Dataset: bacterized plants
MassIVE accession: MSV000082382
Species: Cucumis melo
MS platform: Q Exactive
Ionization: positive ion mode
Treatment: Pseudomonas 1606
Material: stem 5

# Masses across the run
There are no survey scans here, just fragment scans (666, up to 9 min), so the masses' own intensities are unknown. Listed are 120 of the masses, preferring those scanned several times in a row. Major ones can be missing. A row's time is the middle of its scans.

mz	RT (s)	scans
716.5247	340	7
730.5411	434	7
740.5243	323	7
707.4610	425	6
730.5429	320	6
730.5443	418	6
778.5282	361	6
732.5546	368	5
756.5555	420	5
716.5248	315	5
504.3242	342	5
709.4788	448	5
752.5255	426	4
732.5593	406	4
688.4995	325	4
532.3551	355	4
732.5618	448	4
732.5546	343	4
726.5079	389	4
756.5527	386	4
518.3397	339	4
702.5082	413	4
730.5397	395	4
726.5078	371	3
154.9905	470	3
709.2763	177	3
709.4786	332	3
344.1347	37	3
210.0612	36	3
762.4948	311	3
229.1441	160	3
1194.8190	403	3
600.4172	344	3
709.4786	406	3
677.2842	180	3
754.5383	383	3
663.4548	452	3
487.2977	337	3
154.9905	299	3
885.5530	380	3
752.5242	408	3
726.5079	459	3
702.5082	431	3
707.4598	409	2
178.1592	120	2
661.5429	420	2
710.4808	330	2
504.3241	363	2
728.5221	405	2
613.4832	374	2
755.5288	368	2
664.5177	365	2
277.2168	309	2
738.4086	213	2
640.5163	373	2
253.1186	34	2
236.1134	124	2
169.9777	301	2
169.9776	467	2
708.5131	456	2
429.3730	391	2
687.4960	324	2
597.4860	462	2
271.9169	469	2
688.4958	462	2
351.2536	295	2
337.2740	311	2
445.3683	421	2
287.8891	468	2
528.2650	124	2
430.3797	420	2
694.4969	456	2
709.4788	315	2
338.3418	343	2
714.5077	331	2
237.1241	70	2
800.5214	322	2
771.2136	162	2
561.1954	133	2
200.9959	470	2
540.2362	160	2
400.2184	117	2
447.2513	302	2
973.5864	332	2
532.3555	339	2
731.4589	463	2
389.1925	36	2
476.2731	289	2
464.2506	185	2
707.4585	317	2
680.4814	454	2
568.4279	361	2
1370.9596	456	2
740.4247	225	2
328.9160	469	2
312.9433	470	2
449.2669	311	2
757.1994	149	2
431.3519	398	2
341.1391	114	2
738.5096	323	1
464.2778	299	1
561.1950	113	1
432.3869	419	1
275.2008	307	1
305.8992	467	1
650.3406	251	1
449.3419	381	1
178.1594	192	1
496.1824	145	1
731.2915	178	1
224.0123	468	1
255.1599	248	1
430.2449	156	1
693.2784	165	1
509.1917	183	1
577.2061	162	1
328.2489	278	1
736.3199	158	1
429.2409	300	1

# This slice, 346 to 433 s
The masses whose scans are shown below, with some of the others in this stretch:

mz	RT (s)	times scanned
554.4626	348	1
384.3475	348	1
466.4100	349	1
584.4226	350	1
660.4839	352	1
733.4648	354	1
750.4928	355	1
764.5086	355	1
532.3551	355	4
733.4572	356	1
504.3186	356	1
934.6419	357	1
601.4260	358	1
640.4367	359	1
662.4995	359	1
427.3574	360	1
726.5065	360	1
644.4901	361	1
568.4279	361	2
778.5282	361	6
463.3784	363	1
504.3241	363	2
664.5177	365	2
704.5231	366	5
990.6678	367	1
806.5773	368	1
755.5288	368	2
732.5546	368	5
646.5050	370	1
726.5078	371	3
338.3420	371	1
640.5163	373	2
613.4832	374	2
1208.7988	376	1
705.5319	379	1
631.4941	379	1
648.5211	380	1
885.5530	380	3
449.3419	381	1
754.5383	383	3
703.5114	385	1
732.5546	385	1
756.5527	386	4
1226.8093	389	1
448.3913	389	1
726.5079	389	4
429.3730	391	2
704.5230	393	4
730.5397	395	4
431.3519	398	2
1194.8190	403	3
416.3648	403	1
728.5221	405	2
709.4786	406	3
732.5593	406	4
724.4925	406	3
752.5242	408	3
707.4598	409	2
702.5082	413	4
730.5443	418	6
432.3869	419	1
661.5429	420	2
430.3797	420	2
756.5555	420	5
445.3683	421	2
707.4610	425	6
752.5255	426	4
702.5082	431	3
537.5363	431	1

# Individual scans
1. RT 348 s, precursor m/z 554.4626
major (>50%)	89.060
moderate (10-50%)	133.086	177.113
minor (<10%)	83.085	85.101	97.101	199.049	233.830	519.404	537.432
Likely formula C29H60O8 ([M+NH4]+, ion C29H64NO8+). Class: Organooxygen compounds.
Candidates for C29H60O8 [M+NH4]+, with the chance of each:
  CCCCCCCCCCCCCCCOCCOCCOCCOCCOCCOCCOCCO 0.48
  other 0.52
Peaks:
  97.101 = C7H13+
  85.101 = C6H13+

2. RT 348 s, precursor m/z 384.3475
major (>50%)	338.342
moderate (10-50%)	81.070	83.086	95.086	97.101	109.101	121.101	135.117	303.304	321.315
Likely formula C23H45NO3 ([M+H]+, ion C23H46NO3+).
Candidates for C23H45NO3 [M+H]+, with the chance of each:
  23-amino-23-oxotricosanoic acid, NC(=O)CCCCCCCCCCCCCCCCCCCCCC(=O)O 0.14
  other 0.86
Peaks:
  338.342 = C22H44NO+ (CH2O2 lost)
  321.315 = C22H41O+ (CH5NO2 lost)
  303.304 = C22H39+
  135.117 = C10H15+
  121.101 = C9H13+
  109.101 = C8H13+
  97.101 = C7H13+
  95.086 = C7H11+
  83.086 = C6H11+
  81.070 = C6H9+

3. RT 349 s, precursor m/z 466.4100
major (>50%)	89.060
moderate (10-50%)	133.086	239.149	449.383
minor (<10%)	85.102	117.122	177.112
Tentatively CCCCCCCCCCCCCCCOCCOCCOCCOCCOCCO or a related isomer (C25H52O6, [M+NH4]+). Class: Organooxygen compounds.
Peaks:
  449.383 = C25H53O6+ (NH3 lost)
  239.149 = C10H23O6+
  85.102 = C6H13+

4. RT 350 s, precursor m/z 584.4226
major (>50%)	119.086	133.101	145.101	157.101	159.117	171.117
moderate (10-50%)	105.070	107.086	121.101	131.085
Low-mass fragments fit 171.117 C13H15+, 159.117 C12H15+, 157.101 C12H13+, 145.101 C11H13+, 133.101 C10H13+, 131.085 C10H11+, 121.101 C9H13+, 119.086 C9H11+, 107.086 C8H11+, 105.070 C8H9+. Candidate ion formulas, none certain: C38H54N3O2+, score 0.18. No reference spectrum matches.

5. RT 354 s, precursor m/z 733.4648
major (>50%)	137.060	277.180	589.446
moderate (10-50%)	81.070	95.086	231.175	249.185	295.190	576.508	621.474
Low-mass fragments fit 95.086 C7H11+, 81.070 C6H9+. Candidate ion formulas, none certain: C40H65N2O10+, score 0.29. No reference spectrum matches.

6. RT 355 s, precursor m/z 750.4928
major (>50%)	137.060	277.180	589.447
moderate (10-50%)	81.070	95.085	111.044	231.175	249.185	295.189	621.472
Low-mass fragments fit 111.044 C6H7O2+, 95.085 C7H11+, 81.070 C6H9+. Candidate ion formulas, none certain: C43H69NNaO8+, score 0.08. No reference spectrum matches.

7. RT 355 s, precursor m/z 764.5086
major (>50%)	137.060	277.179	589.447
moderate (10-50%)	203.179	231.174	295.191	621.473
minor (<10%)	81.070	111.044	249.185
Low-mass fragments fit 111.044 C6H7O2+, 81.070 C6H9+. No confident formula. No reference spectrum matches.

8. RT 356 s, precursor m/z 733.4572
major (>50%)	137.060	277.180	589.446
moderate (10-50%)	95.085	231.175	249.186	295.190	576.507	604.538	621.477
Low-mass fragments fit 95.085 C7H11+. No confident formula. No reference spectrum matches.

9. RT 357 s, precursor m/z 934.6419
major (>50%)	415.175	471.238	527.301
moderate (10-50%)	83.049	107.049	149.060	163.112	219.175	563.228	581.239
[M+NH4]+ of C56H84O10, probably CC(C)(C)c1cc(CCC(=O)OCC(CO)(COC(=O)CCc2cc(C(C)(C)C)c(O)c(C(C)(C)C)c2)COC(=O)CCc2cc(C(C)(C)C)c(O)c(C(C)(C)C)c2)cc(C(C)(C)C)c1O.
Candidates for C56H84O10 [M+NH4]+, with the chance of each:
  CC(C)(C)c1cc(CCC(=O)OCC(CO)(COC(=O)CCc2cc(C(C)(C)C)c(O)c(C(C)(C)C)c2)COC(=O)CCc2cc(C(C)(C)C)c(O)c(C(C)(C)C)c2)cc(C(C)(C)C)c1O 0.75
  other 0.25
Peaks:
  581.239 = C32H37O10+
  527.301 = C31H43O7+
  471.238 = C27H35O7+
  415.175 = C23H27O7+
  219.175 = C15H23O+ from *Cc1cc(C(C)(C)C)c(O)c(C(C)(C)C)c1
  163.112 = C11H15O+
  149.060 = C9H9O2+
  107.049 = C7H7O+ hydroxybenzyl
  83.049 = C5H7O+

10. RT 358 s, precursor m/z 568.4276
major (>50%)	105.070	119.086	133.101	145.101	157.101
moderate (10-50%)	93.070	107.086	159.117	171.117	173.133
Low-mass fragments fit 173.133 C13H17+, 171.117 C13H15+, 159.117 C12H15+, 157.101 C12H13+, 145.101 C11H13+, 133.101 C10H13+, 119.086 C9H11+, 107.086 C8H11+, 105.070 C8H9+, 93.070 C7H9+. Candidate ion formulas, none certain: C38H54N3O+, score 0.27. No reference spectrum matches.

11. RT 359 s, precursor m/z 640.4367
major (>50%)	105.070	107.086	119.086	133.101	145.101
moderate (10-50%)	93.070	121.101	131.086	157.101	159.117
Ion formula probably C42H58NO4+.
Peaks:
  159.117 = C12H15+
  157.101 = C12H13+
  145.101 = C11H13+
  133.101 = C10H13+
  131.086 = C10H11+
  121.101 = C9H13+
  119.086 = C9H11+
  107.086 = C8H11+
  105.070 = C8H9+
  93.070 = C7H9+

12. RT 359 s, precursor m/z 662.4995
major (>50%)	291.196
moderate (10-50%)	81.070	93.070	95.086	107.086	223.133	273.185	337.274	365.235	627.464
Likely formula C39H64O7 ([M+NH4]+, ion C39H68NO7+).
Peaks:
  627.464 = C39H63O6+ (H2O + NH3 lost)
  337.274 = C21H37O3+
  291.196 = C18H27O3+
  273.185 = C18H25O2+
  223.133 = C13H19O3+
  107.086 = C8H11+
  95.086 = C7H11+
  93.070 = C7H9+
  81.070 = C6H9+

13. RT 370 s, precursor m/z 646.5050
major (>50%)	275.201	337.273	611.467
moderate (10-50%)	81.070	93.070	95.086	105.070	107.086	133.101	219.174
The ion is C39H68NO6+.
Peaks:
  611.467 = C39H63O5+ (H2O + NH3 lost)
  337.273 = C21H37O3+
  275.201 = C18H27O2+
  219.174 = C15H23O+
  133.101 = C10H13+
  107.086 = C8H11+
  105.070 = C8H9+
  95.086 = C7H11+
  93.070 = C7H9+
  81.070 = C6H9+

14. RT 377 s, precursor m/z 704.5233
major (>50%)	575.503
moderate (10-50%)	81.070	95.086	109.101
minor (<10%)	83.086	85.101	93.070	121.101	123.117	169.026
The ion is C38H75NO8P+. Class: Glycerophospholipids.
Peaks:
  575.503 = C37H67O4+
  169.026 = C4H10O5P+
  123.117 = C9H15+
  121.101 = C9H13+
  109.101 = C8H13+
  95.086 = C7H11+
  93.070 = C7H9+
  85.101 = C6H13+
  83.086 = C6H11+
  81.070 = C6H9+

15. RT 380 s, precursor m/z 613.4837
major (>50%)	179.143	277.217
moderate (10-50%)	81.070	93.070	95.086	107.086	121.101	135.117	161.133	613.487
Likely formula C39H64O5 ([M+H]+, ion C39H65O5+). Class: Glycerolipids.
Peaks:
  613.487 = C39H65O5+ precursor
  277.217 = C18H29O2+
  179.143 = C12H19O+
  161.133 = C12H17+
  135.117 = C10H15+
  121.101 = C9H13+
  107.086 = C8H11+
  95.086 = C7H11+
  93.070 = C7H9+
  81.070 = C6H9+

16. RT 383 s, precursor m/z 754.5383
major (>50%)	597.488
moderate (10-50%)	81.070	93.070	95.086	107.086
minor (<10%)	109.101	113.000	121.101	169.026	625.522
The ion is C40H78NNaO8P+. Another ion of the same compound would help confirm this.
Peaks:
  121.101 = C9H13+
  109.101 = C8H13+
  107.086 = C8H11+
  95.086 = C7H11+
  93.070 = C7H9+
  81.070 = C6H9+

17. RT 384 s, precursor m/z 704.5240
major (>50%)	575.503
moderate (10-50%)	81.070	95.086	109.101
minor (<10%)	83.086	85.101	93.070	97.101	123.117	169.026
The ion is C38H75NO8P+. Class: Glycerophospholipids.
Peaks:
  575.503 = C37H67O4+
  169.026 = C4H10O5P+
  123.117 = C9H15+
  109.101 = C8H13+
  97.101 = C7H13+
  95.086 = C7H11+
  93.070 = C7H9+
  85.101 = C6H13+
  83.086 = C6H11+
  81.070 = C6H9+

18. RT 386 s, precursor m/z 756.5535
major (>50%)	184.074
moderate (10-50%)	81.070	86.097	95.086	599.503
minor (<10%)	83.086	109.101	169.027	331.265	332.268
Lipid: PC 34:3 (C42H78NO8P, [M+H]+). Only the total of carbons and double bonds is known.
Peaks:
  599.503 = C39H67O4+
  331.265 = C22H35O2+
  184.074 = C5H15NO4P+
  169.027 = C4H10O5P+
  95.086 = C7H11+
  86.097 = C5H12N+
  81.070 = C6H9+

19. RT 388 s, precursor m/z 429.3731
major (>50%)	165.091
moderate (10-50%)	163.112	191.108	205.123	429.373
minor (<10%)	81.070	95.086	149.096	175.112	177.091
The ion is C29H49O2+. Class: Prenol lipids.
Peaks:
  429.373 = C29H49O2+ precursor
  205.123 = C13H17O2+
  191.108 = C12H15O2+
  177.091 = C11H13O2+
  175.112 = C12H15O+
  165.091 = C10H13O2+
  163.112 = C11H15O+
  149.096 = C10H13O+
  95.086 = C7H11+

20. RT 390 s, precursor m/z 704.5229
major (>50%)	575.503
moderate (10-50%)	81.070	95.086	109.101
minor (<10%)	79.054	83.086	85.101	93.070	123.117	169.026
The ion is C38H75NO8P+. Class: Glycerophospholipids.
Peaks:
  575.503 = C37H67O4+
  169.026 = C4H10O5P+
  123.117 = C9H15+
  109.101 = C8H13+
  95.086 = C7H11+
  93.070 = C7H9+
  85.101 = C6H13+
  83.086 = C6H11+
  81.070 = C6H9+
  79.054 = C6H7+

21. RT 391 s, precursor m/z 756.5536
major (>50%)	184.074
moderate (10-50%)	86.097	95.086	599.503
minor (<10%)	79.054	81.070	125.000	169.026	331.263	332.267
[M+H]+ of PC 34:3, C42H78NO8P (rule-based lipid annotation).
Peaks:
  599.503 = C39H67O4+
  184.074 = C5H15NO4P+
  169.026 = C4H10O5P+
  95.086 = C7H11+
  86.097 = C5H12N+
  81.070 = C6H9+

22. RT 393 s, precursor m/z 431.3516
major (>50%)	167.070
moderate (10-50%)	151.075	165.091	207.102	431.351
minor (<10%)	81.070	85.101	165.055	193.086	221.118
The ion is C28H47O3+.
Peaks:
  431.351 = C28H47O3+ precursor
  221.118 = C13H17O3+
  207.102 = C12H15O3+
  193.086 = C11H13O3+
  167.070 = C9H11O3+
  165.091 = C10H13O2+
  165.055 = C9H9O3+
  151.075 = C9H11O2+
  85.101 = C6H13+
  81.070 = C6H9+

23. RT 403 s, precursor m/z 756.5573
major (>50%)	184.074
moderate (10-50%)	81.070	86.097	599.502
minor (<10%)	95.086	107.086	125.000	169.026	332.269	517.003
Level 3: PC 34:3 | C42H78NO8P | [M+H]+. Sum composition; the individual chains are not resolved.
Peaks:
  599.502 = C39H67O4+
  184.074 = C5H15NO4P+
  86.097 = C5H12N+
  81.070 = C6H9+

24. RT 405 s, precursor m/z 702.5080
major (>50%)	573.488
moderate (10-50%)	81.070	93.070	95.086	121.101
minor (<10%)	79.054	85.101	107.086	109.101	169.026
The ion is C38H73NO8P+. Class: Glycerophospholipids.
Peaks:
  573.488 = C37H65O4+
  169.026 = C4H10O5P+
  121.101 = C9H13+
  109.101 = C8H13+
  107.086 = C8H11+
  95.086 = C7H11+
  93.070 = C7H9+
  85.101 = C6H13+
  81.070 = C6H9+
  79.054 = C6H7+

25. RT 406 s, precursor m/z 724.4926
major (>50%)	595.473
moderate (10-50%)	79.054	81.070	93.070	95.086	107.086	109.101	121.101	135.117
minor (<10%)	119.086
The ion is C38H72NNaO8P+. Another ion of the same compound would help confirm this.
Peaks:
  135.117 = C10H15+
  121.101 = C9H13+
  119.086 = C9H11+
  109.101 = C8H13+
  107.086 = C8H11+
  95.086 = C7H11+
  93.070 = C7H9+
  81.070 = C6H9+
  79.054 = C6H7+

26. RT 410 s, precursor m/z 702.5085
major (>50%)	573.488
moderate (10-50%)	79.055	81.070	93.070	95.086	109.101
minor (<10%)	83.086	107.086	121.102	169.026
The ion is C38H73NO8P+. Class: Glycerophospholipids.
Peaks:
  573.488 = C37H65O4+
  169.026 = C4H10O5P+
  121.102 = C9H13+
  109.101 = C8H13+
  107.086 = C8H11+
  95.086 = C7H11+
  93.070 = C7H9+
  83.086 = C6H11+
  81.070 = C6H9+
  79.055 = C6H7+

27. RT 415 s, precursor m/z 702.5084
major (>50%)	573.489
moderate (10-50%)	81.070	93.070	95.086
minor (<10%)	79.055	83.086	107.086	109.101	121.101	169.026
The ion is C38H73NO8P+. Class: Glycerophospholipids.
Peaks:
  573.489 = C37H65O4+
  169.026 = C4H10O5P+
  121.101 = C9H13+
  109.101 = C8H13+
  107.086 = C8H11+
  95.086 = C7H11+
  93.070 = C7H9+
  83.086 = C6H11+
  81.070 = C6H9+
  79.055 = C6H7+

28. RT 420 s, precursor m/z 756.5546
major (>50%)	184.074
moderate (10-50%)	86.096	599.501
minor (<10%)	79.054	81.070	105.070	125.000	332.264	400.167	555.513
PC 34:3, C42H78NO8P, [M+H]+; phosphatidylcholine by its class-specific fragments. Sum composition; the individual chains are not resolved.
Peaks:
  184.074 = C5H15NO4P+
  86.096 = C5H12N+
  81.070 = C6H9+

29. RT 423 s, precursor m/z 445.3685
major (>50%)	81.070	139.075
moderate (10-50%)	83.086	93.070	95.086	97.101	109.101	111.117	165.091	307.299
The ion is C29H49O3+.
Peaks:
  307.299 = C21H39O+
  165.091 = C10H13O2+
  139.075 = C8H11O2+
  111.117 = C8H15+
  109.101 = C8H13+
  97.101 = C7H13+
  95.086 = C7H11+
  93.070 = C7H9+
  83.086 = C6H11+
  81.070 = C6H9+

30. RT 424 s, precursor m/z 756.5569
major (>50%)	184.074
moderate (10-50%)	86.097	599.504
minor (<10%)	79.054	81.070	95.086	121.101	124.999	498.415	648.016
Fragments are those of a phosphatidylcholine. Mass fits PC 34:3, C42H78NO8P, as [M+H]+.
Peaks:
  599.504 = C39H67O4+
  184.074 = C5H15NO4P+
  95.086 = C7H11+
  86.097 = C5H12N+
  81.070 = C6H9+

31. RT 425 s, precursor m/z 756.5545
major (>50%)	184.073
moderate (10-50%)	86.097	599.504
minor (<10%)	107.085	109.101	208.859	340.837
[M+H]+ of PC 34:3, C42H78NO8P (rule-based lipid annotation). Only the total of carbons and double bonds is known.
Peaks:
  599.504 = C39H67O4+
  184.073 = C5H15NO4P+
  86.097 = C5H12N+

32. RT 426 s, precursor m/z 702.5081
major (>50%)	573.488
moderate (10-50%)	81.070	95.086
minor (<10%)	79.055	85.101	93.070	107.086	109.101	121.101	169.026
The ion is C38H73NO8P+.
Peaks:
  573.488 = C37H65O4+
  169.026 = C4H10O5P+
  121.101 = C9H13+
  109.101 = C8H13+
  107.086 = C8H11+
  95.086 = C7H11+
  93.070 = C7H9+
  85.101 = C6H13+
  81.070 = C6H9+
  79.055 = C6H7+

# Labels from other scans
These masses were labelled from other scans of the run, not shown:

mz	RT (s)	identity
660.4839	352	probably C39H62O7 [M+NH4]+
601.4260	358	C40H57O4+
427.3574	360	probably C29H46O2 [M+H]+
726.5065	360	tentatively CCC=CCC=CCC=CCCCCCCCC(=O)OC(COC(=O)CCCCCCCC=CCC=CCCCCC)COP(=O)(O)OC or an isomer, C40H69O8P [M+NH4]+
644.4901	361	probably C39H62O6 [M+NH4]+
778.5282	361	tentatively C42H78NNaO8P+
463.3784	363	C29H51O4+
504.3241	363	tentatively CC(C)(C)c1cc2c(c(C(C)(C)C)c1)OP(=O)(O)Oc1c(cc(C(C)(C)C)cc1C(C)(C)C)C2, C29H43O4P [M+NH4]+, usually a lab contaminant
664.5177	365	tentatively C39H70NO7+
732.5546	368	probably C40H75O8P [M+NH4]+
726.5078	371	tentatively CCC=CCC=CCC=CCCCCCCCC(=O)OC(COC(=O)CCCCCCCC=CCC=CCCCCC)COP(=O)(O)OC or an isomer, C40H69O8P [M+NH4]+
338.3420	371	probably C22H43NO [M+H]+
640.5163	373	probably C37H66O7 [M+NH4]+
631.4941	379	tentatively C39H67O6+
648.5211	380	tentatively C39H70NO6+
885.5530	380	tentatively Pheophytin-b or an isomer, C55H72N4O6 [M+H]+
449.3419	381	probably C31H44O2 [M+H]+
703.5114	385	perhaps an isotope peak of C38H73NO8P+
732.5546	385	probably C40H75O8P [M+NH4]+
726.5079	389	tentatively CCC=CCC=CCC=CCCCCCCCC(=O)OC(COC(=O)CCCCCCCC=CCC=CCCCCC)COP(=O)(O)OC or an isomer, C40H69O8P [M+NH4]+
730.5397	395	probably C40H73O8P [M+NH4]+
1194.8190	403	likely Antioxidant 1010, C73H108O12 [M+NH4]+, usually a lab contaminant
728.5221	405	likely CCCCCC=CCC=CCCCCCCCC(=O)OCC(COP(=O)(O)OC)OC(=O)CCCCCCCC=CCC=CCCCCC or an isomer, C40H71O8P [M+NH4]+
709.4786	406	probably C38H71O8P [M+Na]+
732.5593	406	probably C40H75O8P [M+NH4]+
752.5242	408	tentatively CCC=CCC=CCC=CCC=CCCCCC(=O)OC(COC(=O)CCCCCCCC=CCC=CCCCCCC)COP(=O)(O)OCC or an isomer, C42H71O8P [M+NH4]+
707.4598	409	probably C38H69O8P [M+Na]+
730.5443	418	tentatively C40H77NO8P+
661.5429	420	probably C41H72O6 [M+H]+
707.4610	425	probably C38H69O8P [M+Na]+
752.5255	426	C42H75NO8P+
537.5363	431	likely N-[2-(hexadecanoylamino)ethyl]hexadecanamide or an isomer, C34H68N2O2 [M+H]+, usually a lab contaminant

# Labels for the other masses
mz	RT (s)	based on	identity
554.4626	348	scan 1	probably C29H60O8 [M+NH4]+
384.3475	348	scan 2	probably C23H45NO3 [M+H]+
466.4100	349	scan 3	tentatively CCCCCCCCCCCCCCCOCCOCCOCCOCCOCCO or an isomer, C25H52O6 [M+NH4]+, usually a lab contaminant
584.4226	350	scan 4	unassigned
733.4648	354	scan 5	unassigned
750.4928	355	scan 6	unassigned
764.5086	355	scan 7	unassigned
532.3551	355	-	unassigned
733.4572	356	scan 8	unassigned
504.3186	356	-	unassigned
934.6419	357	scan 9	likely CC(C)(C)c1cc(CCC(=O)OCC(CO)(COC(=O)CCc2cc(C(C)(C)C)c(O)c(C(C)(C)C)c2)COC(=O)CCc2cc(C(C)(C)C)c(O)c(C(C)(C)C)c2)cc(C(C)(C)C)c1O, C56H84O10 [M+NH4]+, usually a lab contaminant
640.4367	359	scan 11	tentatively C42H58NO4+
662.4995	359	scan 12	probably C39H64O7 [M+NH4]+
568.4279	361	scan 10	unassigned
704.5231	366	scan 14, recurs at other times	C38H75NO8P+ (perhaps background, or a peak's tail)
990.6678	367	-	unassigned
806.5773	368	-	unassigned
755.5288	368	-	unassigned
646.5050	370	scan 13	C39H68NO6+
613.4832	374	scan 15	probably C39H64O5 [M+H]+
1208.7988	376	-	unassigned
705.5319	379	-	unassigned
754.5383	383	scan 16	probably C40H78NNaO8P+
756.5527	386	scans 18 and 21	PC 34:3, C42H78NO8P [M+H]+
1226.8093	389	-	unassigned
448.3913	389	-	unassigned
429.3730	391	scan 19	C29H49O2+
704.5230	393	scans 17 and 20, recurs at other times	C38H75NO8P+ (perhaps background, or a peak's tail)
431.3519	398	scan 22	C28H47O3+
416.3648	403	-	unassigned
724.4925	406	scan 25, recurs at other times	probably C38H72NNaO8P+ (perhaps background, or a peak's tail)
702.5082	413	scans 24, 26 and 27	C38H73NO8P+
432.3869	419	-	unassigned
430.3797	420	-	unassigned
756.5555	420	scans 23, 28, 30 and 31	PC 34:3, C42H78NO8P [M+H]+
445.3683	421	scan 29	C29H49O3+
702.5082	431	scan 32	C38H73NO8P+